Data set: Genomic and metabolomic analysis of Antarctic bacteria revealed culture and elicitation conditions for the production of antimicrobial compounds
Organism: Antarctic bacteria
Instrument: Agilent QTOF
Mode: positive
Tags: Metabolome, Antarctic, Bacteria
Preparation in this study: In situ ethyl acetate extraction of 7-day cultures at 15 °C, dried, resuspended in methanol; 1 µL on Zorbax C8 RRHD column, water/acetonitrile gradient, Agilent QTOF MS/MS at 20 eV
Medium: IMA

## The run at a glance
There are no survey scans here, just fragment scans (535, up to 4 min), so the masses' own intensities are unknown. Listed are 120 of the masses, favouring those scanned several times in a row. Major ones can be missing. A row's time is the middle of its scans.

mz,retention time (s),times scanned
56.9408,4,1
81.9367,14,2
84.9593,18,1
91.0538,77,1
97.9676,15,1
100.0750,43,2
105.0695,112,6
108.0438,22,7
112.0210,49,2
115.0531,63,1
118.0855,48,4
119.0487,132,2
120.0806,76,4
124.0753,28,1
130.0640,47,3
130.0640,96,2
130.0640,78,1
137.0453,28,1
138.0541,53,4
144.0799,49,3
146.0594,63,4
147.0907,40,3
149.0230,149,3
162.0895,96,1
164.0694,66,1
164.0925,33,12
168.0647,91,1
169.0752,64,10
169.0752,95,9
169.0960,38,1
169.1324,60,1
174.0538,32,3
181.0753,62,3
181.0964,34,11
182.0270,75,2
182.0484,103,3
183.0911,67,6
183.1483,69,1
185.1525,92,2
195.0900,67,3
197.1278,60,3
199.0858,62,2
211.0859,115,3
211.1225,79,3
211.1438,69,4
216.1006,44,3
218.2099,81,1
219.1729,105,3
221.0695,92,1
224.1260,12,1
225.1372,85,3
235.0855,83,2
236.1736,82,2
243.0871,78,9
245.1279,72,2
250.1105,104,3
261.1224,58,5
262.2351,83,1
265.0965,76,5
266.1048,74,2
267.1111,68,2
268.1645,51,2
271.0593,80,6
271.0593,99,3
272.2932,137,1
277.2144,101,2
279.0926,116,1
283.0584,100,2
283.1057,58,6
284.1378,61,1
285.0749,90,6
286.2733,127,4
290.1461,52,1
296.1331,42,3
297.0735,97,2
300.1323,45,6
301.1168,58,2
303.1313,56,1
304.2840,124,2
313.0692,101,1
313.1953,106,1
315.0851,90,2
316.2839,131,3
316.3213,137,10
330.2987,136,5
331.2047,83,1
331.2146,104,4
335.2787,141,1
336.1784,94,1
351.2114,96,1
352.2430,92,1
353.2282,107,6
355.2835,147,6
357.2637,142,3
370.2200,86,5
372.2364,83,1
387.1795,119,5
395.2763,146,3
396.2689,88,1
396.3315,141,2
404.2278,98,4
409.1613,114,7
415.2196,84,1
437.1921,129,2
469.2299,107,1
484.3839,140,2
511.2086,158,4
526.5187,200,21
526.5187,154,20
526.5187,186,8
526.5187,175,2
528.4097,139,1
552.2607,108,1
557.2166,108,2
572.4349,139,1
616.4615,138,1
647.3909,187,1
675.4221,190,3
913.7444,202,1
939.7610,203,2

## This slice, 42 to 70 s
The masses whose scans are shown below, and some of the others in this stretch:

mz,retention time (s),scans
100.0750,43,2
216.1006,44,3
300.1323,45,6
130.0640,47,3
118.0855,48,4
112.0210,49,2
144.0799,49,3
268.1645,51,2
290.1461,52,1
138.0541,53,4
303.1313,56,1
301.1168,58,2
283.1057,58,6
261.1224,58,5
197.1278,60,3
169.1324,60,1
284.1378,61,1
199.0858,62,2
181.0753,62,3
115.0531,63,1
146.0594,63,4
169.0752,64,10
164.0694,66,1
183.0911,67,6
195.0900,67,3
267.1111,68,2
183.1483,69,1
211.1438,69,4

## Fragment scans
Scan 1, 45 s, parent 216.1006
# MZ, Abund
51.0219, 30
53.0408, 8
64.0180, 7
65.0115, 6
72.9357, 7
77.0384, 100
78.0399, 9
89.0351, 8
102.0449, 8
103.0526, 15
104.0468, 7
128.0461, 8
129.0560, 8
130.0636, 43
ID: Tentative composition C13H14NO2+.
Annotated peaks: m/z 130.0636 C9H8N+ loss of C4H6O2 | m/z 103.0526 C8H7+ | m/z 77.0384 C6H5+ | m/z 64.0180 C4H2N+ | m/z 51.0219 C4H3+

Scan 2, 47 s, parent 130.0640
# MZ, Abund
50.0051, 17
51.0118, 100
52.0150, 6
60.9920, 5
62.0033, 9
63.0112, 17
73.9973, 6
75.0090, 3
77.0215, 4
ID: Ion formula C9H8N+; adduct and structure open. May be an in-source fragment.
Annotated peaks: m/z 62.0033 C4N+ loss of C5H8

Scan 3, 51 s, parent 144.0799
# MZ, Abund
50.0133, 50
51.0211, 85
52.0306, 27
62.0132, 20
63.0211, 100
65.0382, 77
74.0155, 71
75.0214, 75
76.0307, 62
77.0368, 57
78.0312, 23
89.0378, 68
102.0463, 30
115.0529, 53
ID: Ion formula C10H10N+; adduct and structure open.
Annotated peaks: m/z 115.0529 C9H7+ loss of CH3N | m/z 89.0378 C7H5+ loss of C3H5N | m/z 77.0368 C6H5+ loss of C4H5N | m/z 65.0382 C5H5+ loss of C5H5N | m/z 63.0211 C5H3+ loss of C5H7N | m/z 51.0211 C4H3+ loss of C6H7N

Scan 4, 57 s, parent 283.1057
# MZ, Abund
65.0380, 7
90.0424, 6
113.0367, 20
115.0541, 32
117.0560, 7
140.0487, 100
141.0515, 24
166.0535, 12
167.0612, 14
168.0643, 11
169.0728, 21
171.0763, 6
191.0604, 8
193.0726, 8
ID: Ion C16H15N2O3+, likely [M+H]+ of C16H14N2O3; structure open.
Annotated peaks: m/z 191.0604 C13H7N2+ loss of C3H8O3 | m/z 168.0643 C8H10NO3+ | m/z 167.0612 C11H7N2+ | m/z 140.0487 C10H6N+ | m/z 115.0541 C9H7+ | m/z 113.0367 C9H5+ | m/z 65.0380 C5H5+
Ranked candidates for C16H14N2O3 [M+H]+: COC(=O)CCC(=O)c1nccc2c1[nH]c1ccccc12 (in silico), p=0.06 | O=C(O)CCCC(=O)c1nccc2c1[nH]c1ccccc12 (in silico), p=0.04 | not listed, p=0.90

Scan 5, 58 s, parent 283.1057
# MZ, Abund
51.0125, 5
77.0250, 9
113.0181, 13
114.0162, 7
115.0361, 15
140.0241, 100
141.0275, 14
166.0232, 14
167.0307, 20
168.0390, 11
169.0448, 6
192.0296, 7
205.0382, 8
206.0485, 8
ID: Ion C16H15N2O3+, likely [M+H]+ of C16H14N2O3; structure open. This scan alone may not settle the call.

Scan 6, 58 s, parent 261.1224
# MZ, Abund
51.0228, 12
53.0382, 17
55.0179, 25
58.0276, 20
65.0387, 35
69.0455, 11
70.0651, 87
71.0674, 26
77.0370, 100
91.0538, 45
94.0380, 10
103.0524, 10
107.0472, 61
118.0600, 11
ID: [M+H]+ of C14H16N2O3; probably cyclo(tyrosyl-prolyl), O=C1NC(Cc2ccc(O)cc2)C(=O)N2CCCC12 or a near isomer.
Annotated peaks: m/z 107.0472 C7H7O+ | m/z 103.0524 C8H7+ | m/z 91.0538 C7H7+ | m/z 77.0370 C6H5+ | m/z 70.0651 C4H8N+ | m/z 69.0455 C3H5N2+ | m/z 65.0387 C5H5+ | m/z 58.0276 C2H4NO+ | m/z 55.0179 C3H3O+ | m/z 53.0382 C4H5+ | m/z 51.0228 C4H3+

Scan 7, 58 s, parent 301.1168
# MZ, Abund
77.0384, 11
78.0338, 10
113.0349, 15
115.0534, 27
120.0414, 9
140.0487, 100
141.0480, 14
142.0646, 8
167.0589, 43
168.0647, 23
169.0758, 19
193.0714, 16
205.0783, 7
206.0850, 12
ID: Ion C16H17N2O4+, likely [M+H]+ of C16H16N2O4; structure open. Likely class: Harmala alkaloids.
Annotated peaks: m/z 169.0758 C11H9N2+ | m/z 168.0647 C8H10NO3+ | m/z 167.0589 C11H7N2+ | m/z 142.0646 C10H8N+ | m/z 140.0487 C10H6N+ | m/z 115.0534 C9H7+ | m/z 113.0349 C4H5N2O2+ | m/z 78.0338 C5H4N+ | m/z 77.0384 C6H5+
Ranked candidates for C16H16N2O4 [M+H]+: 3,4,5-trihydroxy-1-(9H-pyrido[3,4-b]indol-1-yl)pentan-1-one, O=C(CC(O)C(O)CO)c1nccc2c1[nH]c1ccccc12, p=0.47 | O=C(c1nccc2c1[nH]c1ccccc12)C(O)CC(O)CO (in silico), p=0.03 | not listed, p=0.50

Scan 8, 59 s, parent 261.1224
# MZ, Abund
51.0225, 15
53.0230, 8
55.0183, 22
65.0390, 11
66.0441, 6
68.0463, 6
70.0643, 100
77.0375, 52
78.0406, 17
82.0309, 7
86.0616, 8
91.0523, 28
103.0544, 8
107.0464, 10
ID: [M+H]+ of C14H16N2O3; probably cyclo(tyrosyl-prolyl), O=C1NC(Cc2ccc(O)cc2)C(=O)N2CCCC12 or a near isomer. Likely class: Carboxylic acids and derivatives.
Annotated peaks: m/z 103.0544 C8H7+ | m/z 91.0523 C7H7+ | m/z 77.0375 C6H5+ | m/z 70.0643 C4H8N+ | m/z 65.0390 C5H5+ | m/z 55.0183 C3H3O+ | m/z 51.0225 C4H3+

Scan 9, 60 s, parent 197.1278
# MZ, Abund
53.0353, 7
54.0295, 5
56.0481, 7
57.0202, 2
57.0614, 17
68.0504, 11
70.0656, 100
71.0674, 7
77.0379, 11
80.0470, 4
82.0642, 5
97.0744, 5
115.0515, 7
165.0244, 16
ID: Ion C10H17N2O2+, likely [M+H]+ of C10H16N2O2; structure open.
Annotated peaks: m/z 97.0744 C5H9N2+ | m/z 82.0642 C5H8N+ | m/z 77.0379 C6H5+ | m/z 70.0656 C4H8N+ | m/z 68.0504 C4H6N+ | m/z 56.0481 C3H6N+

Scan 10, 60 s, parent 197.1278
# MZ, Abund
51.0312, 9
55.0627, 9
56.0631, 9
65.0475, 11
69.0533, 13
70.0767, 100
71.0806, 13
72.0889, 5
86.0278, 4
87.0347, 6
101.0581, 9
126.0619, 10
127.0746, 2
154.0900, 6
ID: Tentative composition C10H17N2O2+.
Annotated peaks: m/z 101.0581 C5H9O2+ loss of C5H8N2

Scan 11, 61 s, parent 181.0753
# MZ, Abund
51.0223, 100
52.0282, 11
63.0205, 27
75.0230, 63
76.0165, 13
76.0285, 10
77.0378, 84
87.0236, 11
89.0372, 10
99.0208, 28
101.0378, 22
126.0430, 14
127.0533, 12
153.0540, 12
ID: Ion formula C12H9N2+; adduct and structure open.
Annotated peaks: m/z 127.0533 C10H7+ loss of C2H2N2 | m/z 101.0378 C8H5+ loss of C4H4N2 | m/z 89.0372 C7H5+ loss of C5H4N2 | m/z 77.0378 C6H5+ | m/z 51.0223 C4H3+

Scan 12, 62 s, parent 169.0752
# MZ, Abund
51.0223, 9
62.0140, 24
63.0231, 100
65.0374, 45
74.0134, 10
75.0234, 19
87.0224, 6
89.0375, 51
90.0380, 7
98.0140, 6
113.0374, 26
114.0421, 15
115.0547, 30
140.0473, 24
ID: [M+H]+ of C11H8N2; best candidate, uncertain: Norharman, c1ccc2c(c1)[nH]c1cnccc12.
Annotated peaks: m/z 115.0547 C9H7+ loss of C2H2N2 | m/z 113.0374 C9H5+ loss of C2H4N2 | m/z 89.0375 C7H5+ loss of C4H4N2 | m/z 65.0374 C5H5+ | m/z 63.0231 C5H3+ | m/z 51.0223 C4H3+
Ranked candidates for C11H8N2 [M+H]+: Norharman, c1ccc2c(c1)[nH]c1cnccc12, p=0.53 | C1=Cc2c[nH]c3cccc(c23)C=N1, p=0.04 | not listed, p=0.43

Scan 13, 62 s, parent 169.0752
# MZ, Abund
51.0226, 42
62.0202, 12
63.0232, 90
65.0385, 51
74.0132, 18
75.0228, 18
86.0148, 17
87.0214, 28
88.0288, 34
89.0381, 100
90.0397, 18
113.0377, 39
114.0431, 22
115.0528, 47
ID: Ion formula C11H9N2+; adduct and structure open.
Annotated peaks: m/z 115.0528 C9H7+ loss of C2H2N2 | m/z 113.0377 C9H5+ loss of C2H4N2 | m/z 89.0381 C7H5+ loss of C4H4N2 | m/z 65.0385 C5H5+ | m/z 63.0232 C5H3+ | m/z 51.0226 C4H3+

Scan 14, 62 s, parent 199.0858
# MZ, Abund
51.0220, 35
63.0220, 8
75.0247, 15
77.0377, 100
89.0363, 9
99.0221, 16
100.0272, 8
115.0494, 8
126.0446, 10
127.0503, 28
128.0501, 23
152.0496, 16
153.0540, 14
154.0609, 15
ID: Ion C12H11N2O+, likely [M+H]+ of C12H10N2O; structure open.
Annotated peaks: m/z 152.0496 C11H6N+ loss of CH5NO | m/z 128.0501 C9H6N+ loss of C3H5NO | m/z 77.0377 C6H5+ | m/z 63.0220 C5H3+ | m/z 51.0220 C4H3+

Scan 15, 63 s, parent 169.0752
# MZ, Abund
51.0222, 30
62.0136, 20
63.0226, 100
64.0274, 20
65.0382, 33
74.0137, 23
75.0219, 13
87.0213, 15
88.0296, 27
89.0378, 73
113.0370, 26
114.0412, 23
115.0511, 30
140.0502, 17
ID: [M+H]+ of C11H8N2; best candidate, uncertain: Norharman, c1ccc2c(c1)[nH]c1cnccc12.
Annotated peaks: m/z 140.0502 C10H6N+ loss of CH3N | m/z 113.0370 C9H5+ loss of C2H4N2 | m/z 89.0378 C7H5+ loss of C4H4N2 | m/z 65.0382 C5H5+ | m/z 63.0226 C5H3+ | m/z 51.0222 C4H3+
Ranked candidates for C11H8N2 [M+H]+: Norharman, c1ccc2c(c1)[nH]c1cnccc12, p=0.53 | C1=Cc2c[nH]c3cccc(c23)C=N1, p=0.04 | not listed, p=0.43

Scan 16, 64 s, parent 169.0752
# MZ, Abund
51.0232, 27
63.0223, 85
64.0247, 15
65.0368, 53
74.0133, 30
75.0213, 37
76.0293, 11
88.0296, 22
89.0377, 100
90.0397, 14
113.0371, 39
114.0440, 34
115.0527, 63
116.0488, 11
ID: [M+H]+ of C11H8N2; best candidate, uncertain: Norharman, c1ccc2c(c1)[nH]c1cnccc12.
Annotated peaks: m/z 116.0488 C8H6N+ loss of C3H3N | m/z 115.0527 C9H7+ loss of C2H2N2 | m/z 113.0371 C9H5+ loss of C2H4N2 | m/z 89.0377 C7H5+ loss of C4H4N2 | m/z 65.0368 C5H5+ | m/z 63.0223 C5H3+ | m/z 51.0232 C4H3+
Ranked candidates for C11H8N2 [M+H]+: Norharman, c1ccc2c(c1)[nH]c1cnccc12, p=0.53 | C1=Cc2c[nH]c3cccc(c23)C=N1, p=0.04 | not listed, p=0.43

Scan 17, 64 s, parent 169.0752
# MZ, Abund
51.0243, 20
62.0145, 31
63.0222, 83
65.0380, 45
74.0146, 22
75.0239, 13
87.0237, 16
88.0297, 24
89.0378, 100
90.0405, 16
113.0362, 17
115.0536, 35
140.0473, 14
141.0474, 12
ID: [M+H]+ of C11H8N2; best candidate, uncertain: Norharman, c1ccc2c(c1)[nH]c1cnccc12.
Annotated peaks: m/z 115.0536 C9H7+ loss of C2H2N2 | m/z 89.0378 C7H5+ loss of C4H4N2 | m/z 65.0380 C5H5+ | m/z 63.0222 C5H3+ | m/z 51.0243 C4H3+
Ranked candidates for C11H8N2 [M+H]+: Norharman, c1ccc2c(c1)[nH]c1cnccc12, p=0.53 | C1=Cc2c[nH]c3cccc(c23)C=N1, p=0.04 | not listed, p=0.43

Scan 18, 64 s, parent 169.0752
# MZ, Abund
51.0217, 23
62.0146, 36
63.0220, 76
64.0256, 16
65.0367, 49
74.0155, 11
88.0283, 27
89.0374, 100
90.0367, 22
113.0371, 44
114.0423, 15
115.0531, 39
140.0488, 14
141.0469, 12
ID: [M+H]+ of C11H8N2; best candidate, uncertain: Norharman, c1ccc2c(c1)[nH]c1cnccc12.
Annotated peaks: m/z 140.0488 C10H6N+ loss of CH3N | m/z 115.0531 C9H7+ loss of C2H2N2 | m/z 113.0371 C9H5+ loss of C2H4N2 | m/z 89.0374 C7H5+ loss of C4H4N2 | m/z 63.0220 C5H3+ | m/z 51.0217 C4H3+
Ranked candidates for C11H8N2 [M+H]+: Norharman, c1ccc2c(c1)[nH]c1cnccc12, p=0.52 | C1=Cc2c[nH]c3cccc(c23)C=N1, p=0.04 | not listed, p=0.44

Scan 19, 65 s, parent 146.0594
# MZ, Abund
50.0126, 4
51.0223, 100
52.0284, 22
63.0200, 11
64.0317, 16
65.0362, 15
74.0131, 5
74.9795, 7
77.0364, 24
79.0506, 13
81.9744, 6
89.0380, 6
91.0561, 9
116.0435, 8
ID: Ion formula C9H8NO+; adduct and structure open. This scan alone may not settle the call.
Annotated peaks: m/z 89.0380 C7H5+ loss of C2H3NO | m/z 51.0223 C4H3+ loss of C5H5NO

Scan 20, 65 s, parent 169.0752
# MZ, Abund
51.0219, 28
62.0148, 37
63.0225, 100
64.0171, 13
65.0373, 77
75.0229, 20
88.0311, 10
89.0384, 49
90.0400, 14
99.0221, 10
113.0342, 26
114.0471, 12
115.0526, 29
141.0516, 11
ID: [M+H]+ of C11H8N2; best candidate, uncertain: Norharman, c1ccc2c(c1)[nH]c1cnccc12.
Annotated peaks: m/z 115.0526 C9H7+ loss of C2H2N2 | m/z 89.0384 C7H5+ loss of C4H4N2 | m/z 65.0373 C5H5+ | m/z 64.0171 C4H2N+ | m/z 63.0225 C5H3+ | m/z 51.0219 C4H3+
Ranked candidates for C11H8N2 [M+H]+: Norharman, c1ccc2c(c1)[nH]c1cnccc12, p=0.52 | C1=Cc2c[nH]c3cccc(c23)C=N1, p=0.04 | not listed, p=0.44

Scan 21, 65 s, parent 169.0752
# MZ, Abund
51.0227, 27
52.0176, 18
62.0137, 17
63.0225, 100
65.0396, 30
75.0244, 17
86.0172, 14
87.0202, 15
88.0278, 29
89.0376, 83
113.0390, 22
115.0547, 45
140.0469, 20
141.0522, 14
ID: [M+H]+ of C11H8N2; best candidate, uncertain: Norharman, c1ccc2c(c1)[nH]c1cnccc12.
Annotated peaks: m/z 115.0547 C9H7+ loss of C2H2N2 | m/z 113.0390 C9H5+ loss of C2H4N2 | m/z 89.0376 C7H5+ loss of C4H4N2 | m/z 65.0396 C5H5+ | m/z 63.0225 C5H3+ | m/z 52.0176 C3H2N+ | m/z 51.0227 C4H3+
Ranked candidates for C11H8N2 [M+H]+: Norharman, c1ccc2c(c1)[nH]c1cnccc12, p=0.53 | C1=Cc2c[nH]c3cccc(c23)C=N1, p=0.04 | not listed, p=0.43

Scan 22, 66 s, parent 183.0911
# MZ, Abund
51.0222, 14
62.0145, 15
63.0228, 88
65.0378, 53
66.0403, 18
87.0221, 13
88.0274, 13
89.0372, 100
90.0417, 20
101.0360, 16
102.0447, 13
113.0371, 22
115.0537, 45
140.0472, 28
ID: [M+H]+ of C12H10N2; best candidate, uncertain: Harman, Cc1nccc2c1[nH]c1ccccc12.
Annotated peaks: m/z 115.0537 C9H7+ loss of C3H4N2 | m/z 113.0371 C9H5+ loss of C3H6N2 | m/z 89.0372 C7H5+ loss of C5H6N2 | m/z 65.0378 C5H5+ | m/z 63.0228 C5H3+ | m/z 51.0222 C4H3+
Ranked candidates for C12H10N2 [M+H]+: Harman, Cc1nccc2c1[nH]c1ccccc12, p=0.53 | Marinoquinoline A, Cc1nc2ccccc2c2cc[nH]c12, p=0.03 | not listed, p=0.44

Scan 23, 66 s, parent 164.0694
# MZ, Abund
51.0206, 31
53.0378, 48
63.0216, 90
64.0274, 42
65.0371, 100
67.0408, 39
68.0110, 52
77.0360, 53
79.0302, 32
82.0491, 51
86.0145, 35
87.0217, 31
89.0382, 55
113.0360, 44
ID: Ion C9H10NO2+, likely [M+H]+ of C9H9NO2; structure open.
Annotated peaks: m/z 89.0382 C7H5+ loss of C2H5NO2 | m/z 65.0371 C5H5+ loss of C4H5NO2 | m/z 63.0216 C5H3+ | m/z 53.0378 C4H5+

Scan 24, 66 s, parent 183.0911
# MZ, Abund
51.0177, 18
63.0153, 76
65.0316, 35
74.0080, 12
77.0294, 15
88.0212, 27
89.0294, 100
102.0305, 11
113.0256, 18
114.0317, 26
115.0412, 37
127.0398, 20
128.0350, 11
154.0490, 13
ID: Ion formula C12H11N2+; adduct and structure open. This scan alone may not settle the call. Much of the strong signal is not assigned to this ion.

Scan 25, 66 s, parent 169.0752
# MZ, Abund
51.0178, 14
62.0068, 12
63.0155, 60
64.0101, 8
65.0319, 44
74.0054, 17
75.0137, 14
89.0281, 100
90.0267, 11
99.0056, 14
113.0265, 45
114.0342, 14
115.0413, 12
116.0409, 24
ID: Ion formula C11H9N2+; adduct and structure open. This scan alone may not settle the call. Much of the strong signal is not assigned to this ion.

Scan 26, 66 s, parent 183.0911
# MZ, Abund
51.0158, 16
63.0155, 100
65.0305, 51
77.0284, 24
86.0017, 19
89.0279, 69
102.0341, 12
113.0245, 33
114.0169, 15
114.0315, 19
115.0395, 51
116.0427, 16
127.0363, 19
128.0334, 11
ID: Tentative composition C12H11N2+. This scan alone may not settle the call. Much of the strong signal is not assigned to this ion.

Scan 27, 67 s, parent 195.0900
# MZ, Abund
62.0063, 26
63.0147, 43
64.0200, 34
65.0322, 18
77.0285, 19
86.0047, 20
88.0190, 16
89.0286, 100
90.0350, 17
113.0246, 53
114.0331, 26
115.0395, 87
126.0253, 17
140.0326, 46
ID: Ion formula C13H11N2+; adduct and structure open. This scan alone may not settle the call. Much of the strong signal is not assigned to this ion.

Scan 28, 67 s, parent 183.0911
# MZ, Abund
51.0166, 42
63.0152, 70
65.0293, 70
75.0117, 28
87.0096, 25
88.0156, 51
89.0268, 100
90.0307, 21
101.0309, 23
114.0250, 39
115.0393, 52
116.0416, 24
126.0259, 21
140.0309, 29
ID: Ion formula C12H11N2+; adduct and structure open. This scan alone may not settle the call. Much of the strong signal is not assigned to this ion.

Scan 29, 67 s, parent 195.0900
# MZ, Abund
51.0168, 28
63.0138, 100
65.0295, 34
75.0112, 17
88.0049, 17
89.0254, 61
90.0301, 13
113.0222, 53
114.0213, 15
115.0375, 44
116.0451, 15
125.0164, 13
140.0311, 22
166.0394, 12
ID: Ion formula C13H11N2+; adduct and structure open. This scan alone may not settle the call. Much of the strong signal is not assigned to this ion.

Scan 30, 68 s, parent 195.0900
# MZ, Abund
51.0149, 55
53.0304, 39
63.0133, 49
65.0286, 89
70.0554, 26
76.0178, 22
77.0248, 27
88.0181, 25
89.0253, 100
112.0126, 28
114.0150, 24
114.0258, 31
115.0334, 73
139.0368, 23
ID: Ion formula C13H11N2+; adduct and structure open. This scan alone may not settle the call. Much of the strong signal is not assigned to this ion.

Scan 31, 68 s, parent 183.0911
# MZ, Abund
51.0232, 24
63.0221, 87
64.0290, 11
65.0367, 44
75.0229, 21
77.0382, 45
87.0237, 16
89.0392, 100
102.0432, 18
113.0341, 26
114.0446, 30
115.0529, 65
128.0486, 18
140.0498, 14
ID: [M+H]+ of C12H10N2; best candidate, uncertain: Harman, Cc1nccc2c1[nH]c1ccccc12.
Annotated peaks: m/z 140.0498 C10H6N+ loss of C2H5N | m/z 128.0486 C9H6N+ loss of C3H5N | m/z 115.0529 C9H7+ loss of C3H4N2 | m/z 89.0392 C7H5+ loss of C5H6N2 | m/z 77.0382 C6H5+ | m/z 65.0367 C5H5+ | m/z 63.0221 C5H3+ | m/z 51.0232 C4H3+
Ranked candidates for C12H10N2 [M+H]+: Harman, Cc1nccc2c1[nH]c1ccccc12, p=0.53 | Marinoquinoline A, Cc1nc2ccccc2c2cc[nH]c12, p=0.03 | not listed, p=0.44

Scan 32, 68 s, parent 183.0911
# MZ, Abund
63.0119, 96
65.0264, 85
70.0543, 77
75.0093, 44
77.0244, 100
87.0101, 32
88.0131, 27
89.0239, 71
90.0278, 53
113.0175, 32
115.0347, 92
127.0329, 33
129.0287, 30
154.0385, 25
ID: Ion formula C12H11N2+; adduct and structure open. This scan alone may not settle the call. Much of the strong signal is not assigned to this ion.

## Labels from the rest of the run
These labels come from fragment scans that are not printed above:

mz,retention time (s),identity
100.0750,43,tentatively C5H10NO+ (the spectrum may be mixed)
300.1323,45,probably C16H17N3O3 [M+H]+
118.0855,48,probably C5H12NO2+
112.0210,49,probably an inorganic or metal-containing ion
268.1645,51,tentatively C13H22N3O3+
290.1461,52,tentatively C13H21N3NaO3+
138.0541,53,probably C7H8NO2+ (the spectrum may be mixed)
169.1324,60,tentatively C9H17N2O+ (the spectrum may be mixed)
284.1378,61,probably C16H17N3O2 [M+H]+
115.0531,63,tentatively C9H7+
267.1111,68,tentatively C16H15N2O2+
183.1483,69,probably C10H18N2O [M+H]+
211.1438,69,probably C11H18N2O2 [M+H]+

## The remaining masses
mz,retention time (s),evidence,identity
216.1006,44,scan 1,tentatively C13H14NO2+
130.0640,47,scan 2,C9H8N+
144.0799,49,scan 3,C10H10N+
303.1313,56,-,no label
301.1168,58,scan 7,probably C16H16N2O4 [M+H]+
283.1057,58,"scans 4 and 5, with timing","probably C16H14N2O3 [M+H]+, though it may just be [M+Na]+ of the molecule that gives 261.1224 (likely cyclo(tyrosyl-prolyl) or an isomer)"
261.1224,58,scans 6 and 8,"likely cyclo(tyrosyl-prolyl) or an isomer, C14H16N2O3 [M+H]+"
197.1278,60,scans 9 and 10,probably C10H16N2O2 [M+H]+
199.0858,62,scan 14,probably C12H10N2O [M+H]+
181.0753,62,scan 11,C12H9N2+
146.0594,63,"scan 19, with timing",probably [M+H-H2O]+ of the molecule that gives 164.0694 (C9H9NO2)
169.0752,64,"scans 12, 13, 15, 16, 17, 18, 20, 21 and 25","tentatively Norharman, C11H8N2 [M+H]+"
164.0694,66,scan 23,probably C9H9NO2 [M+H]+
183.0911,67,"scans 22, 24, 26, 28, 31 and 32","tentatively Harman, C12H10N2 [M+H]+"
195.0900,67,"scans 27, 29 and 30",probably C13H11N2+ (the spectrum may be mixed)

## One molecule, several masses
- At 66 s, 2 masses probably come from one molecule, C9H9NO2: 164.0694 [M+H]+ and 146.0594 [M+H-H2O]+.